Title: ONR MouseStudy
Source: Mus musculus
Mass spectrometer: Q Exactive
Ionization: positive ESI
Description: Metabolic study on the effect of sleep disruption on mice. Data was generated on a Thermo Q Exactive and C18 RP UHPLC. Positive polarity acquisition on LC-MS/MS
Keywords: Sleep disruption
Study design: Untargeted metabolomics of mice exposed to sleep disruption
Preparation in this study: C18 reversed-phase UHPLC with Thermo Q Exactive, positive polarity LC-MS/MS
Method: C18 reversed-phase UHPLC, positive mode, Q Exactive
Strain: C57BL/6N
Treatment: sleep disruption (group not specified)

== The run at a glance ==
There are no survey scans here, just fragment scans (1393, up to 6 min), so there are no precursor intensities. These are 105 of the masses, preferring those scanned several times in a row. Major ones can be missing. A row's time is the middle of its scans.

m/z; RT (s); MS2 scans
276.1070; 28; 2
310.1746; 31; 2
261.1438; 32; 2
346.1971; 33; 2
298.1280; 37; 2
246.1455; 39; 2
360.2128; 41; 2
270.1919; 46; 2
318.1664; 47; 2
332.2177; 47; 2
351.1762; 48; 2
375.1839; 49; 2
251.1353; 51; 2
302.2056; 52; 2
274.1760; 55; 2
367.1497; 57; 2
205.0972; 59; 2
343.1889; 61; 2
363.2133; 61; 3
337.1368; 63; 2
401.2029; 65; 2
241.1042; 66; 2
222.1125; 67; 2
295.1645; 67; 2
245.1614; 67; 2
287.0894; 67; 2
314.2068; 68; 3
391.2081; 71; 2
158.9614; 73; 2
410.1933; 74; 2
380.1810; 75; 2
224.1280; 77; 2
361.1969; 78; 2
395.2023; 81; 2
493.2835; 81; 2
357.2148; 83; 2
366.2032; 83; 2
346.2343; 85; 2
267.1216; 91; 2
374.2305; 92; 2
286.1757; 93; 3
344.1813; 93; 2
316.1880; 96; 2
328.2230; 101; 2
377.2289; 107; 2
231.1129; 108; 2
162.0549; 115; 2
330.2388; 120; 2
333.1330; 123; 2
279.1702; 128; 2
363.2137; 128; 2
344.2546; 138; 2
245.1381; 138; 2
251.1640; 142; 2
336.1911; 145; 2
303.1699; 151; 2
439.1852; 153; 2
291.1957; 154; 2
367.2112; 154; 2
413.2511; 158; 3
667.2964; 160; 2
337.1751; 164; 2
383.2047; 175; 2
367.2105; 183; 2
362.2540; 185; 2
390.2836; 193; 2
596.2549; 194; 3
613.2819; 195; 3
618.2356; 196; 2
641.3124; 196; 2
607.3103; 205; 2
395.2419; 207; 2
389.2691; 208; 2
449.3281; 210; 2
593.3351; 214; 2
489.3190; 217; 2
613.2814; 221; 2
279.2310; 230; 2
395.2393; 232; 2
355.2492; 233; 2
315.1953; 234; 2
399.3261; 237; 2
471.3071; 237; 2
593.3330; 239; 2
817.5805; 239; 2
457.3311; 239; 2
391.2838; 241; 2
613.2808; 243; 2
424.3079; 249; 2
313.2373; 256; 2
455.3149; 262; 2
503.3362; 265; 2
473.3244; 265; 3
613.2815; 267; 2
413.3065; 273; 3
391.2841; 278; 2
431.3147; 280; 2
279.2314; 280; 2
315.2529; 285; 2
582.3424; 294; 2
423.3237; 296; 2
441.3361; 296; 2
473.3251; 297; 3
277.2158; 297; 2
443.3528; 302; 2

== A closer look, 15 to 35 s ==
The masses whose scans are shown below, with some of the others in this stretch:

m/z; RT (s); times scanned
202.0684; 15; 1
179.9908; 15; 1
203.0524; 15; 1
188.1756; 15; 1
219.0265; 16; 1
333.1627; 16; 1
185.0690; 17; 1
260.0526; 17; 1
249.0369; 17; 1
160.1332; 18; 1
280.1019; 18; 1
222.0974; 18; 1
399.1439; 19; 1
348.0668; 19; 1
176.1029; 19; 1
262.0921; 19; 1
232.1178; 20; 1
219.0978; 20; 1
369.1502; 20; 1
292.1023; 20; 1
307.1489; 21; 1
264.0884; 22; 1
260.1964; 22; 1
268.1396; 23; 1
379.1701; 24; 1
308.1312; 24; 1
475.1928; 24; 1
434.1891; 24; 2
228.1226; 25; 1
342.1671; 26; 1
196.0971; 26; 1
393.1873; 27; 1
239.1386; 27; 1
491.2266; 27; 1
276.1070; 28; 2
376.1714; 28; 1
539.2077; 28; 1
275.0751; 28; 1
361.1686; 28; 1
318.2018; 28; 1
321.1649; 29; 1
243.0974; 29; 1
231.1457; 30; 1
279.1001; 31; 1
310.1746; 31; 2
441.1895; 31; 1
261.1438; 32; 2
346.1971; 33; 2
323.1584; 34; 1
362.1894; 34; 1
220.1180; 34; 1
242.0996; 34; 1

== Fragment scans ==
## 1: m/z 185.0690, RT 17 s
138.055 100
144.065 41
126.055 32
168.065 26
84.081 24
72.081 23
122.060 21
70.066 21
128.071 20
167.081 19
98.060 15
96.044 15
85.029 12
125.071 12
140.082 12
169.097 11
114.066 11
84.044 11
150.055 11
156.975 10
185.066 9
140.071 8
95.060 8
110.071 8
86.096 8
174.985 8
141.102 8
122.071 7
By mass alone: 144.065 C6H10NO3+, 95.060 C5H7N2+, 84.044 C4H6NO+, 72.081 C4H10N+, 70.066 C4H8N+. Often a marker: 70.066 (proline immonium); isomers are possible.

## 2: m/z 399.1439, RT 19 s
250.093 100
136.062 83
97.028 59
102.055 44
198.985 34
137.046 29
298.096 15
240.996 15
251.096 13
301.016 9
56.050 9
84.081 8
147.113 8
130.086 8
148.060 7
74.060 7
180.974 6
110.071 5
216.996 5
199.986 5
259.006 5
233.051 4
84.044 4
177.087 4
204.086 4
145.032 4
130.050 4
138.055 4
Formula C15H22N6O5S, ion [M+H]+. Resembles S-adenosyl-L-methionine (C[S+](CCC(N)C(=O)[O-])CC1OC(n2cnc3c(N)ncnc32)C(O)C1O) but not peak for peak; possibly an isomer.
Assigned peaks: m/z 56.050 C3H6N+; m/z 74.060 C3H8NO+; m/z 84.044 C4H6NO+; m/z 97.028 C5H5O2+; m/z 102.055 C4H8NO2+; m/z 136.062 C5H6N5+; m/z 145.032 C6H9O2S+; m/z 250.093 C10H12N5O3+; m/z 298.096 C11H16N5O3S+

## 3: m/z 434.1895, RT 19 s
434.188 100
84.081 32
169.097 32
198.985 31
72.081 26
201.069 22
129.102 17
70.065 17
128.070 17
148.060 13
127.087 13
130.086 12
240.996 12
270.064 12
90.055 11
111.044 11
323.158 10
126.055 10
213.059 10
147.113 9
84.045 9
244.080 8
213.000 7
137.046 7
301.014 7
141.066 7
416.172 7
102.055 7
C17H32N5O4S2+; most likely C17H31N5O4S2 as [M+H]+. No structure assigned. A better scan would help confirm this.
Assigned peaks: m/z 70.065 C4H8N+; m/z 72.081 C4H10N+; m/z 84.045 C4H6NO+; m/z 84.081 C5H10N+; m/z 90.055 C3H8NO2+; m/z 102.055 C4H8NO2+; m/z 111.044 C6H7O2+; m/z 126.055 C6H8NO2+; m/z 127.087 C6H11N2O+; m/z 128.070 C6H10NO2+; m/z 129.102 C6H13N2O+; m/z 130.086 C6H12NO2+; m/z 141.066 C6H9N2O2+; m/z 147.113 C6H15N2O2+; m/z 148.060 C5H10NO4+; m/z 169.097 C8H13N2O2+; m/z 213.059 C10H13O3S+; m/z 323.158 C12H27N4O2S2+; m/z 434.188 C17H32N5O4S2+ precursor

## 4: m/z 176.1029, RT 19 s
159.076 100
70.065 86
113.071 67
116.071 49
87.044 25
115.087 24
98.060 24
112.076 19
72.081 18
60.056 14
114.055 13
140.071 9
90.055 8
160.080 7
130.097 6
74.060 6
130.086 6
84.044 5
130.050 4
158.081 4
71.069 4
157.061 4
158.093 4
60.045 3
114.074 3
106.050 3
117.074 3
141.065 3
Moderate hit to Citrulline, NC(=O)NCCCC(N)C(=O)O; C6H13N3O3 as [M+H]+. The formula is firmer than the structure.
Assigned peaks: m/z 70.065 C4H8N+; m/z 113.071 C5H9N2O+; m/z 114.055 C5H8NO2+; m/z 115.087 C5H11N2O+; m/z 116.071 C5H10NO2+; m/z 130.097 C5H12N3O+; m/z 141.065 C6H9N2O2+; m/z 159.076 C6H11N2O3+

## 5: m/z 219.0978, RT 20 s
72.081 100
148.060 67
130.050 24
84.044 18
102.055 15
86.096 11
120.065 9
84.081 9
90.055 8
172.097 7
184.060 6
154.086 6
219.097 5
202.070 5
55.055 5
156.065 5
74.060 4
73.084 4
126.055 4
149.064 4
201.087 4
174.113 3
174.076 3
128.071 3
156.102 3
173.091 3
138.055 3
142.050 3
C8H15N2O5+; most likely C8H14N2O5 as [M+H]+. No structure assigned. Likely class: Carboxylic acids and derivatives.
Ranked candidates for C8H14N2O5 [M+H]+: Alanine glutamate, CC(N)C(=O)NC(CCC(=O)O)C(=O)O 0.47; something else 0.53
Assigned peaks: m/z 55.055 C4H7+; m/z 72.081 C4H10N+; m/z 74.060 C3H8NO+; m/z 84.044 C4H6NO+; m/z 84.081 C5H10N+; m/z 86.096 C5H12N+; m/z 90.055 C3H8NO2+; m/z 102.055 C4H8NO2+; m/z 120.065 C4H10NO3+; m/z 126.055 C6H8NO2+; m/z 130.050 C5H8NO3+; m/z 148.060 C5H10NO4+; m/z 156.065 C7H10NO3+; m/z 184.060 C8H10NO4+; m/z 202.070 C8H12NO5+; m/z 219.097 C8H15N2O5+ precursor

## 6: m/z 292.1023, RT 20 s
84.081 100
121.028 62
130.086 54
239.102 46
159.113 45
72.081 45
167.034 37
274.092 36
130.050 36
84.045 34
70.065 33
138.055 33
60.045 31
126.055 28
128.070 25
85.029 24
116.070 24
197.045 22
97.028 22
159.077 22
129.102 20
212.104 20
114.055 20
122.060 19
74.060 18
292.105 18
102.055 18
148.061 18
Ion formula C11H18NO8+; adduct and structure open.
Assigned peaks: m/z 60.045 C2H6NO+; m/z 70.065 C4H8N+; m/z 72.081 C4H10N+; m/z 74.060 C3H8NO+; m/z 84.045 C4H6NO+; m/z 84.081 C5H10N+; m/z 85.029 C4H5O2+; m/z 97.028 C5H5O2+; m/z 102.055 C4H8NO2+; m/z 114.055 C5H8NO2+; m/z 116.070 C5H10NO2+; m/z 121.028 C7H5O2+; m/z 122.060 C7H8NO+; m/z 126.055 C6H8NO2+; m/z 128.070 C6H10NO2+; m/z 130.050 C5H8NO3+; m/z 130.086 C6H12NO2+; m/z 138.055 C7H8NO2+; m/z 148.061 C5H10NO4+; m/z 167.034 C8H7O4+; m/z 197.045 C9H9O5+; m/z 274.092 C11H16NO7+; m/z 292.105 C11H18NO8+ precursor

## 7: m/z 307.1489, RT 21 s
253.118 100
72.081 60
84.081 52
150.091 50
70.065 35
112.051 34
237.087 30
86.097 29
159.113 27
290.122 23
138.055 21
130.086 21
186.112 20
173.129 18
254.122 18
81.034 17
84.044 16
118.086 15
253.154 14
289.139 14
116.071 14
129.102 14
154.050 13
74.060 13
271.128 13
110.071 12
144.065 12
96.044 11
Ion formula probably C12H23N2O7+. This ion alone may not settle the call.
Assigned peaks: m/z 70.065 C4H8N+; m/z 72.081 C4H10N+; m/z 74.060 C3H8NO+; m/z 81.034 C5H5O+; m/z 84.044 C4H6NO+; m/z 84.081 C5H10N+; m/z 86.097 C5H12N+; m/z 96.044 C5H6NO+; m/z 116.071 C5H10NO2+; m/z 118.086 C5H12NO2+; m/z 129.102 C6H13N2O+; m/z 130.086 C6H12NO2+; m/z 138.055 C7H8NO2+; m/z 144.065 C6H10NO3+; m/z 150.091 C9H12NO+; m/z 154.050 C7H8NO3+; m/z 159.113 C7H15N2O2+; m/z 173.129 C8H17N2O2+; m/z 186.112 C9H16NO3+; m/z 237.087 C11H13N2O4+; m/z 253.118 C12H17N2O4+; m/z 271.128 C12H19N2O5+; m/z 289.139 C12H21N2O6+; m/z 290.122 C12H20NO7+

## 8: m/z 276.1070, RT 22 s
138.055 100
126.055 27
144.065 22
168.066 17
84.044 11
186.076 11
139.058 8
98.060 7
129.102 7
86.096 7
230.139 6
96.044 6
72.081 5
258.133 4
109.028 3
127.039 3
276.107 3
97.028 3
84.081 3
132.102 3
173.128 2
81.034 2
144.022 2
[M+H-H2O]+ of C11H19NO8, probably N-Acetylmuramic Acid, CC(=O)NC1C(O)OC(CO)C(O)C1OC(C)C(=O)O.
Ranked candidates: N-Acetylmuramic Acid, CC(=O)NC1C(O)OC(CO)C(O)C1OC(C)C(=O)O as [M+H-H2O]+ 0.75; CC(O)=NC1C2OCC(O2)C(O)C1OC(C)C(=O)O as [M+H]+ 0.13; something else 0.12
Assigned peaks: m/z 72.081 C4H10N+; m/z 84.044 C4H6NO+; m/z 86.096 C5H12N+; m/z 96.044 C5H6NO+; m/z 98.060 C5H8NO+; m/z 126.055 C6H8NO2+; m/z 138.055 C7H8NO2+; m/z 144.065 C6H10NO3+; m/z 168.066 C8H10NO3+; m/z 186.076 C8H12NO4+; m/z 276.107 C11H18NO7+ precursor

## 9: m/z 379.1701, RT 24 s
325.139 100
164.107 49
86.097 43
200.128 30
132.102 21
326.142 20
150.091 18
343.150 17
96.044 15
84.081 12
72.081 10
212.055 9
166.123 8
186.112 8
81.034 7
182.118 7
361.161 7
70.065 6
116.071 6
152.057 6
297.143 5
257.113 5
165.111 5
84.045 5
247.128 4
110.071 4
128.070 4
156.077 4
C15H27N2O9+; most likely C15H26N2O9 as [M+H]+. No structure assigned. Likely class: Carboxylic acids and derivatives.
Assigned peaks: m/z 70.065 C4H8N+; m/z 72.081 C4H10N+; m/z 81.034 C5H5O+; m/z 84.045 C4H6NO+; m/z 84.081 C5H10N+; m/z 86.097 C5H12N+; m/z 96.044 C5H6NO+; m/z 116.071 C5H10NO2+; m/z 128.070 C6H10NO2+; m/z 132.102 C6H14NO2+; m/z 150.091 C9H12NO+; m/z 164.107 C10H14NO+; m/z 166.123 C10H16NO+; m/z 182.118 C10H16NO2+; m/z 186.112 C9H16NO3+; m/z 200.128 C10H18NO3+; m/z 247.128 C10H19N2O5+; m/z 257.113 C11H17N2O5+; m/z 297.143 C14H21N2O5+; m/z 325.139 C15H21N2O6+; m/z 343.150 C15H23N2O7+; m/z 361.161 C15H25N2O8+

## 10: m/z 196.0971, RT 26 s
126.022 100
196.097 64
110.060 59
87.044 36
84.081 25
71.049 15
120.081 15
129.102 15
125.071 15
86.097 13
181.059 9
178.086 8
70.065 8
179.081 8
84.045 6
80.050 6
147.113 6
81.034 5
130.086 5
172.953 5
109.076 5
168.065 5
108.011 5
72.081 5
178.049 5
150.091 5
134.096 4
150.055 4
C10H14NO3+; most likely C10H13NO3 as [M+H]+. No structure assigned.
Assigned peaks: m/z 70.065 C4H8N+; m/z 71.049 C4H7O+; m/z 72.081 C4H10N+; m/z 80.050 C5H6N+; m/z 81.034 C5H5O+; m/z 84.045 C4H6NO+; m/z 84.081 C5H10N+; m/z 87.044 C4H7O2+; m/z 110.060 C6H8NO+; m/z 120.081 C8H10N+; m/z 130.086 C6H12NO2+; m/z 134.096 C9H12N+; m/z 150.055 C8H8NO2+; m/z 150.091 C9H12NO+; m/z 168.065 C8H10NO3+; m/z 178.086 C10H12NO2+; m/z 196.097 C10H14NO3+ precursor

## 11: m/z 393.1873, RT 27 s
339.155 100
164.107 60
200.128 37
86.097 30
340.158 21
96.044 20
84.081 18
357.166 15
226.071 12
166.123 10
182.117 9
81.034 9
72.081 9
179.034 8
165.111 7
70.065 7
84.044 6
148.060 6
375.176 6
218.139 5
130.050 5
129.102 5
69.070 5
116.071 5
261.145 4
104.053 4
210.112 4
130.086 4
C16H29N2O9+; most likely C16H28N2O9 as [M+H]+. No structure assigned.
Assigned peaks: m/z 69.070 C5H9+; m/z 70.065 C4H8N+; m/z 72.081 C4H10N+; m/z 81.034 C5H5O+; m/z 84.044 C4H6NO+; m/z 84.081 C5H10N+; m/z 86.097 C5H12N+; m/z 96.044 C5H6NO+; m/z 116.071 C5H10NO2+; m/z 129.102 C6H13N2O+; m/z 130.050 C5H8NO3+; m/z 148.060 C5H10NO4+; m/z 164.107 C10H14NO+; m/z 166.123 C10H16NO+; m/z 179.034 C9H7O4+; m/z 182.117 C10H16NO2+; m/z 200.128 C10H18NO3+; m/z 210.112 C11H16NO3+; m/z 218.139 C10H20NO4+; m/z 261.145 C11H21N2O5+; m/z 339.155 C16H23N2O6+; m/z 357.166 C16H25N2O7+; m/z 375.176 C16H27N2O8+

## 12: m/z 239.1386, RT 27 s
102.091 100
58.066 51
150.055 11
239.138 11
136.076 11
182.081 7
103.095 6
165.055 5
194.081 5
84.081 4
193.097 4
C12H19N2O3+; most likely C12H18N2O3 as [M+H]+. No structure assigned. A better scan would help confirm this.
Ranked candidates for C12H18N2O3 [M+H]+: 1-(1,3-benzodioxol-5-ylamino)-3-(dimethylamino)propan-2-ol, CN(C)CC(O)CNc1ccc2c(c1)OCO2 0.15; something else 0.85
Assigned peaks: m/z 58.066 C3H8N+; m/z 102.091 C5H12NO+; m/z 136.076 C8H10NO+; m/z 150.055 C8H8NO2+; m/z 165.055 C9H9O3+; m/z 182.081 C9H12NO3+; m/z 194.081 C10H12NO3+; m/z 239.138 C12H19N2O3+ precursor

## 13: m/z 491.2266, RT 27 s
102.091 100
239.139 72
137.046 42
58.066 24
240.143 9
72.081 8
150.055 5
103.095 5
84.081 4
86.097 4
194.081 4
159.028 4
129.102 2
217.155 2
Ion formula probably C19H35N6O7S+. This spectrum alone may not be enough to confirm it.
Assigned peaks: m/z 58.066 C3H8N+; m/z 72.081 C4H10N+; m/z 84.081 C5H10N+; m/z 102.091 C5H12NO+; m/z 137.046 C5H5N4O+; m/z 150.055 C8H8NO2+; m/z 239.139 C12H19N2O3+

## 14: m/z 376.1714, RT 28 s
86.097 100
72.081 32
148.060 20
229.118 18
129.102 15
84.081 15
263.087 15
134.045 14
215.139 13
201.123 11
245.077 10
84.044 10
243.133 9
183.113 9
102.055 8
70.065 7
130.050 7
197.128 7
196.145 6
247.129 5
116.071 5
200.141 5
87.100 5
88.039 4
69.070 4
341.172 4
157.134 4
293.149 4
Tentatively Ile-Glu-Asp, CCC(C)C(N)C(=O)NC(CCC(=O)O)C(=O)NC(CC(=O)O)C(=O)O or a related isomer (C15H25N3O8, [M+H]+). Likely class: Polypeptides.
Ranked candidates for C15H25N3O8 [M+H]+: Ile-Glu-Asp, CCC(C)C(N)C(=O)NC(CCC(=O)O)C(=O)NC(CC(=O)O)C(=O)O 0.33; Leu-Glu-Asp, CC(C)CC(N)C(=O)NC(CCC(=O)O)C(=O)NC(CC(=O)O)C(=O)O 0.05; something else 0.62
Assigned peaks: m/z 70.065 C4H8N+; m/z 72.081 C4H10N+; m/z 84.044 C4H6NO+; m/z 84.081 C5H10N+; m/z 86.097 C5H12N+; m/z 88.039 C3H6NO2+; m/z 102.055 C4H8NO2+; m/z 116.071 C5H10NO2+; m/z 129.102 C6H13N2O+; m/z 130.050 C5H8NO3+; m/z 134.045 C4H8NO4+; m/z 148.060 C5H10NO4+; m/z 183.113 C9H15N2O2+; m/z 196.145 C10H18N3O+; m/z 197.128 C10H17N2O2+; m/z 201.123 C9H17N2O3+; m/z 215.139 C10H19N2O3+; m/z 229.118 C10H17N2O4+; m/z 243.133 C11H19N2O4+; m/z 245.077 C9H13N2O6+; m/z 247.129 C10H19N2O5+; m/z 263.087 C9H15N2O7+

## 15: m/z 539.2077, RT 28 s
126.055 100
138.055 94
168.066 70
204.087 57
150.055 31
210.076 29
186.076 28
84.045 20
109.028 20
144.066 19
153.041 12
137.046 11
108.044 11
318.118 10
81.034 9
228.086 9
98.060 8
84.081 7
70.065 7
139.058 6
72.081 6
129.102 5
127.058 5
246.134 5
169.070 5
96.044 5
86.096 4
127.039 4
C21H34N2O14, [M+H]+: (NAG)(DAM)-None or an isomer (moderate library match). CC(=O)NC1C(OC2C(COC(C)=O)OC(O)C(NC(C)=O)C2OC(C)C(=O)O)OC(CO)C(O)C1O.
Assigned peaks: m/z 84.045 C4H6NO+; m/z 108.044 C6H6NO+; m/z 109.028 C6H5O2+; m/z 126.055 C6H8NO2+; m/z 138.055 C7H8NO2+; m/z 144.066 C6H10NO3+; m/z 150.055 C8H8NO2+; m/z 168.066 C8H10NO3+; m/z 186.076 C8H12NO4+; m/z 204.087 C8H14NO5+; m/z 210.076 C10H12NO4+

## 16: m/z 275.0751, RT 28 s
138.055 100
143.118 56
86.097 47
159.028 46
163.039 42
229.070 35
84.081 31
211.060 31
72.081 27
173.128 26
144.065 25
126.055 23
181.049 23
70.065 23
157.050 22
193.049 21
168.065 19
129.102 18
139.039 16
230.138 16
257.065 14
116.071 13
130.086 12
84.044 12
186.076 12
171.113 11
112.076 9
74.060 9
C10H12N4NaO4+; most likely C10H12N4O4 as [M+Na]+. No structure assigned. A better scan would help confirm this.
Ranked candidates for C10H12N4O4 [M+Na]+: Deoxyinosine, O=c1[nH]cnc2c1ncn2C1CC(O)C(CO)O1 0.23; something else 0.77
Assigned peaks: m/z 70.065 C4H8N+; m/z 72.081 C4H10N+; m/z 74.060 C3H8NO+; m/z 84.044 C4H6NO+; m/z 84.081 C5H10N+; m/z 112.076 C6H10NO+; m/z 116.071 C5H10NO2+; m/z 126.055 C6H8NO2+; m/z 138.055 C7H8NO2+; m/z 139.039 C7H7O3+; m/z 144.065 C6H10NO3+; m/z 157.050 C7H9O4+; m/z 159.028 C5H4N4NaO+; m/z 168.065 C8H10NO3+; m/z 186.076 C8H12NO4+; m/z 211.060 C9H8N4NaO+; m/z 229.070 C9H10N4NaO2+; m/z 257.065 C10H10N4NaO3+

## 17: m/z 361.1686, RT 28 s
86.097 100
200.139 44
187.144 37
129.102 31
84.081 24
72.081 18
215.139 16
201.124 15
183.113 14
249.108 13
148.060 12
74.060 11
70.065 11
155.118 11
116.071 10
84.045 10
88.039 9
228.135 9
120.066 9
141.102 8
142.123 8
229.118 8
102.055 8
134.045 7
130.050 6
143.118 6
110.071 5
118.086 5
C14H25N4O7+; most likely C14H24N4O7 as [M+H]+. No structure assigned.
Assigned peaks: m/z 70.065 C4H8N+; m/z 72.081 C4H10N+; m/z 74.060 C3H8NO+; m/z 84.045 C4H6NO+; m/z 84.081 C5H10N+; m/z 86.097 C5H12N+; m/z 88.039 C3H6NO2+; m/z 102.055 C4H8NO2+; m/z 110.071 C5H8N3+; m/z 116.071 C5H10NO2+; m/z 118.086 C5H12NO2+; m/z 120.066 C4H10NO3+; m/z 129.102 C6H13N2O+; m/z 130.050 C5H8NO3+; m/z 134.045 C4H8NO4+; m/z 141.102 C7H13N2O+; m/z 142.123 C8H16NO+; m/z 143.118 C7H15N2O+; m/z 148.060 C5H10NO4+; m/z 155.118 C8H15N2O+; m/z 183.113 C9H15N2O2+; m/z 187.144 C9H19N2O2+; m/z 200.139 C9H18N3O2+; m/z 201.124 C9H17N2O3+; m/z 215.139 C10H19N2O3+; m/z 228.135 C10H18N3O3+; m/z 229.118 C10H17N2O4+; m/z 249.108 C9H17N2O6+

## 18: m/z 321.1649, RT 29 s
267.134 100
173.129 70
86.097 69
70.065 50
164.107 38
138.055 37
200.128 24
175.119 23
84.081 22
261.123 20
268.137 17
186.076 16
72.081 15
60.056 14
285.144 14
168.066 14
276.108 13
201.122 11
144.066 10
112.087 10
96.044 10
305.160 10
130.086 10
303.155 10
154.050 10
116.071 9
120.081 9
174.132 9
C13H25N2O7+; most likely C13H24N2O7 as [M+H]+. No structure assigned. A better scan would help confirm this.
Assigned peaks: m/z 70.065 C4H8N+; m/z 72.081 C4H10N+; m/z 84.081 C5H10N+; m/z 86.097 C5H12N+; m/z 96.044 C5H6NO+; m/z 116.071 C5H10NO2+; m/z 120.081 C8H10N+; m/z 130.086 C6H12NO2+; m/z 138.055 C7H8NO2+; m/z 144.066 C6H10NO3+; m/z 154.050 C7H8NO3+; m/z 164.107 C10H14NO+; m/z 168.066 C8H10NO3+; m/z 173.129 C8H17N2O2+; m/z 186.076 C8H12NO4+; m/z 200.128 C10H18NO3+; m/z 201.122 C9H17N2O3+; m/z 267.134 C13H19N2O4+; m/z 276.108 C11H18NO7+; m/z 285.144 C13H21N2O5+; m/z 303.155 C13H23N2O6+

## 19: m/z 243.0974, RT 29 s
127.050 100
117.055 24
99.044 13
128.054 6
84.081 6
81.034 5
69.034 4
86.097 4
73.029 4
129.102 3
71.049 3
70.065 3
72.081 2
[M+H]+ of Thymidine (C10H14N2O5); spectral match. Cc1cn(C2CC(O)C(CO)O2)c(=O)[nH]c1=O. Class: Nucleosides, nucleotides, and analogues / Pyrimidine nucleosides.
Assigned peaks: m/z 69.034 C4H5O+; m/z 71.049 C4H7O+; m/z 73.029 C3H5O2+; m/z 81.034 C5H5O+; m/z 99.044 C5H7O2+; m/z 117.055 C5H9O3+ (piece *C1CC(O)C(CO)O1); m/z 127.050 C5H7N2O2+ (piece *n1cc(C)c(=O)[nH]c1=O)

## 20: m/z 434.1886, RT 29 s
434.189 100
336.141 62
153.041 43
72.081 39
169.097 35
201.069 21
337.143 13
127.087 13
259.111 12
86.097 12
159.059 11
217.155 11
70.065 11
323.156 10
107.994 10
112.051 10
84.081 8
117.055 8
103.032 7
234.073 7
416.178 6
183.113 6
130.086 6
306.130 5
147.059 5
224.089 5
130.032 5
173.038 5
C17H32N5O4S2+; most likely C17H31N5O4S2 as [M+H]+. No structure assigned. A better scan would help confirm this.
Assigned peaks: m/z 70.065 C4H8N+; m/z 72.081 C4H10N+; m/z 84.081 C5H10N+; m/z 86.097 C5H12N+; m/z 103.032 C3H7N2S+; m/z 107.994 C2H6NS2+; m/z 112.051 C4H6N3O+; m/z 117.055 C5H9O3+; m/z 127.087 C6H11N2O+; m/z 130.032 C5H8NOS+; m/z 130.086 C6H12NO2+; m/z 147.059 C5H11N2OS+; m/z 159.059 C6H11N2OS+; m/z 169.097 C8H13N2O2+; m/z 183.113 C9H15N2O2+; m/z 217.155 C10H21N2O3+; m/z 224.089 C7H18N3OS2+; m/z 234.073 C8H16N3OS2+; m/z 259.111 C11H19N2O3S+; m/z 306.130 C12H24N3O2S2+; m/z 323.156 C12H27N4O2S2+; m/z 336.141 C13H26N3O3S2+; m/z 416.178 C17H30N5O3S2+; m/z 434.189 C17H32N5O4S2+ precursor

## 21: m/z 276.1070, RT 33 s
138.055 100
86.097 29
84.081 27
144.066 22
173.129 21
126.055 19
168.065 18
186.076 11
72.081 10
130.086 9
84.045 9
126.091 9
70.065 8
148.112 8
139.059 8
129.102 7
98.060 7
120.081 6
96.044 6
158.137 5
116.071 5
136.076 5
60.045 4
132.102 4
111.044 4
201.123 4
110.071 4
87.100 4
Ion formula C11H18NO7+; adduct and structure open.
Ranked candidates: N-Acetylmuramic Acid, CC(=O)NC1C(O)OC(CO)C(O)C1OC(C)C(=O)O as [M+H-H2O]+ 0.28; CC(O)=NC1C2OCC(O2)C(O)C1OC(C)C(=O)O as [M+H]+ 0.25; C=CC(=O)N(C(C)=O)C1C(O)OC(CO)C(O)C1O as [M+H]+ 0.23; something else 0.24
Assigned peaks: m/z 60.045 C2H6NO+; m/z 70.065 C4H8N+; m/z 72.081 C4H10N+; m/z 84.045 C4H6NO+; m/z 84.081 C5H10N+; m/z 86.097 C5H12N+; m/z 96.044 C5H6NO+; m/z 98.060 C5H8NO+; m/z 111.044 C6H7O2+; m/z 116.071 C5H10NO2+; m/z 120.081 C8H10N+; m/z 126.055 C6H8NO2+; m/z 126.091 C7H12NO+; m/z 130.086 C6H12NO2+; m/z 132.102 C6H14NO2+; m/z 136.076 C8H10NO+; m/z 138.055 C7H8NO2+; m/z 144.066 C6H10NO3+; m/z 168.065 C8H10NO3+; m/z 186.076 C8H12NO4+

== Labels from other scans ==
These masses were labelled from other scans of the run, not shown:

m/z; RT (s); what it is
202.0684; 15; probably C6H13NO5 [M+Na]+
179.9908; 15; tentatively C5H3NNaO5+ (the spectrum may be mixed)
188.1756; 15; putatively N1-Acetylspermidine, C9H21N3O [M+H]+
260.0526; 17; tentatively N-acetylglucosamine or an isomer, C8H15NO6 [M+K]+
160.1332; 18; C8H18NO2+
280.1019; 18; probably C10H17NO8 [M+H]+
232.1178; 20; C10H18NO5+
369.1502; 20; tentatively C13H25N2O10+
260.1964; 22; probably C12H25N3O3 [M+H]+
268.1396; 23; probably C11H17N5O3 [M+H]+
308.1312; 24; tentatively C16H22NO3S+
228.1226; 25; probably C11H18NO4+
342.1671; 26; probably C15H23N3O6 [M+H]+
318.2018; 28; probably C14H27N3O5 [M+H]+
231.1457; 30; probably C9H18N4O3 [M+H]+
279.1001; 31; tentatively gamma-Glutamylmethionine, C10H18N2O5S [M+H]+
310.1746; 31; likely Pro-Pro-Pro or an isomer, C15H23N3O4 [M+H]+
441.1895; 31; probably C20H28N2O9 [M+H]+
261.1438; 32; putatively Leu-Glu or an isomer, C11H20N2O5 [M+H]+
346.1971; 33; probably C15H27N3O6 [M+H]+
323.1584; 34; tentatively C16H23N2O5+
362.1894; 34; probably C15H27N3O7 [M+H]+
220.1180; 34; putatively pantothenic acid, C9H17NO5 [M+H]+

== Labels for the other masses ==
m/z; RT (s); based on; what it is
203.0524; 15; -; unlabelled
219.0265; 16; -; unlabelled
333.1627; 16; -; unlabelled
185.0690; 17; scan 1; unlabelled
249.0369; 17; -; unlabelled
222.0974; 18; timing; probably [M+H]+ of the molecule that gives 260.0526 (tentatively N-acetylglucosamine or an isomer)
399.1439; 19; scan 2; tentatively S-adenosyl-L-methionine or an isomer, C15H22N6O5S [M+H]+
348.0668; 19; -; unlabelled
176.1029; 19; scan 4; tentatively Citrulline or an isomer, C6H13N3O3 [M+H]+
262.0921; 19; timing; probably [M+H-H2O]+ of the molecule that gives 280.1019 (C10H17NO8)
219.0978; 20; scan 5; probably C8H14N2O5 [M+H]+
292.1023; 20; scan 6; C11H18NO8+
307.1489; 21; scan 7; tentatively C12H23N2O7+
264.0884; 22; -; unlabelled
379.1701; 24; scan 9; probably C15H26N2O9 [M+H]+
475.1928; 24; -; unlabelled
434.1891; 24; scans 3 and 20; probably C17H31N5O4S2 [M+H]+
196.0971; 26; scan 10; probably C10H13NO3 [M+H]+
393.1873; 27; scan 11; probably C16H28N2O9 [M+H]+
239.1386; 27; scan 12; probably C12H18N2O3 [M+H]+
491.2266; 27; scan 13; tentatively C19H35N6O7S+
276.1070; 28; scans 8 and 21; likely N-Acetylmuramic Acid, C11H19NO8 [M+H-H2O]+
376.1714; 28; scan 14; tentatively Ile-Glu-Asp or an isomer, C15H25N3O8 [M+H]+
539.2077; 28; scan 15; tentatively (NAG)(DAM)-None or an isomer, C21H34N2O14 [M+H]+
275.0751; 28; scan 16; probably C10H12N4O4 [M+Na]+
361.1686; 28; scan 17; probably C14H24N4O7 [M+H]+
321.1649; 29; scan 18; probably C13H24N2O7 [M+H]+
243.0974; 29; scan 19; putatively Thymidine, C10H14N2O5 [M+H]+
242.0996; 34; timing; probably [M+Na]+ of the molecule that gives 220.1180 (putatively pantothenic acid)

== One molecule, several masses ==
- At 17 s, 2 masses probably come from one molecule, tentatively N-acetylglucosamine or an isomer (C8H15NO6): 260.0526 [M+K]+ and 222.0974 [M+H]+.
- At 18 s, 2 masses probably come from one molecule, C10H17NO8: 280.1019 [M+H]+ and 262.0921 [M+H-H2O]+.
- At 34 s, 2 masses probably come from one molecule, putatively pantothenic acid (C9H17NO5): 220.1180 [M+H]+ and 242.0996 [M+Na]+.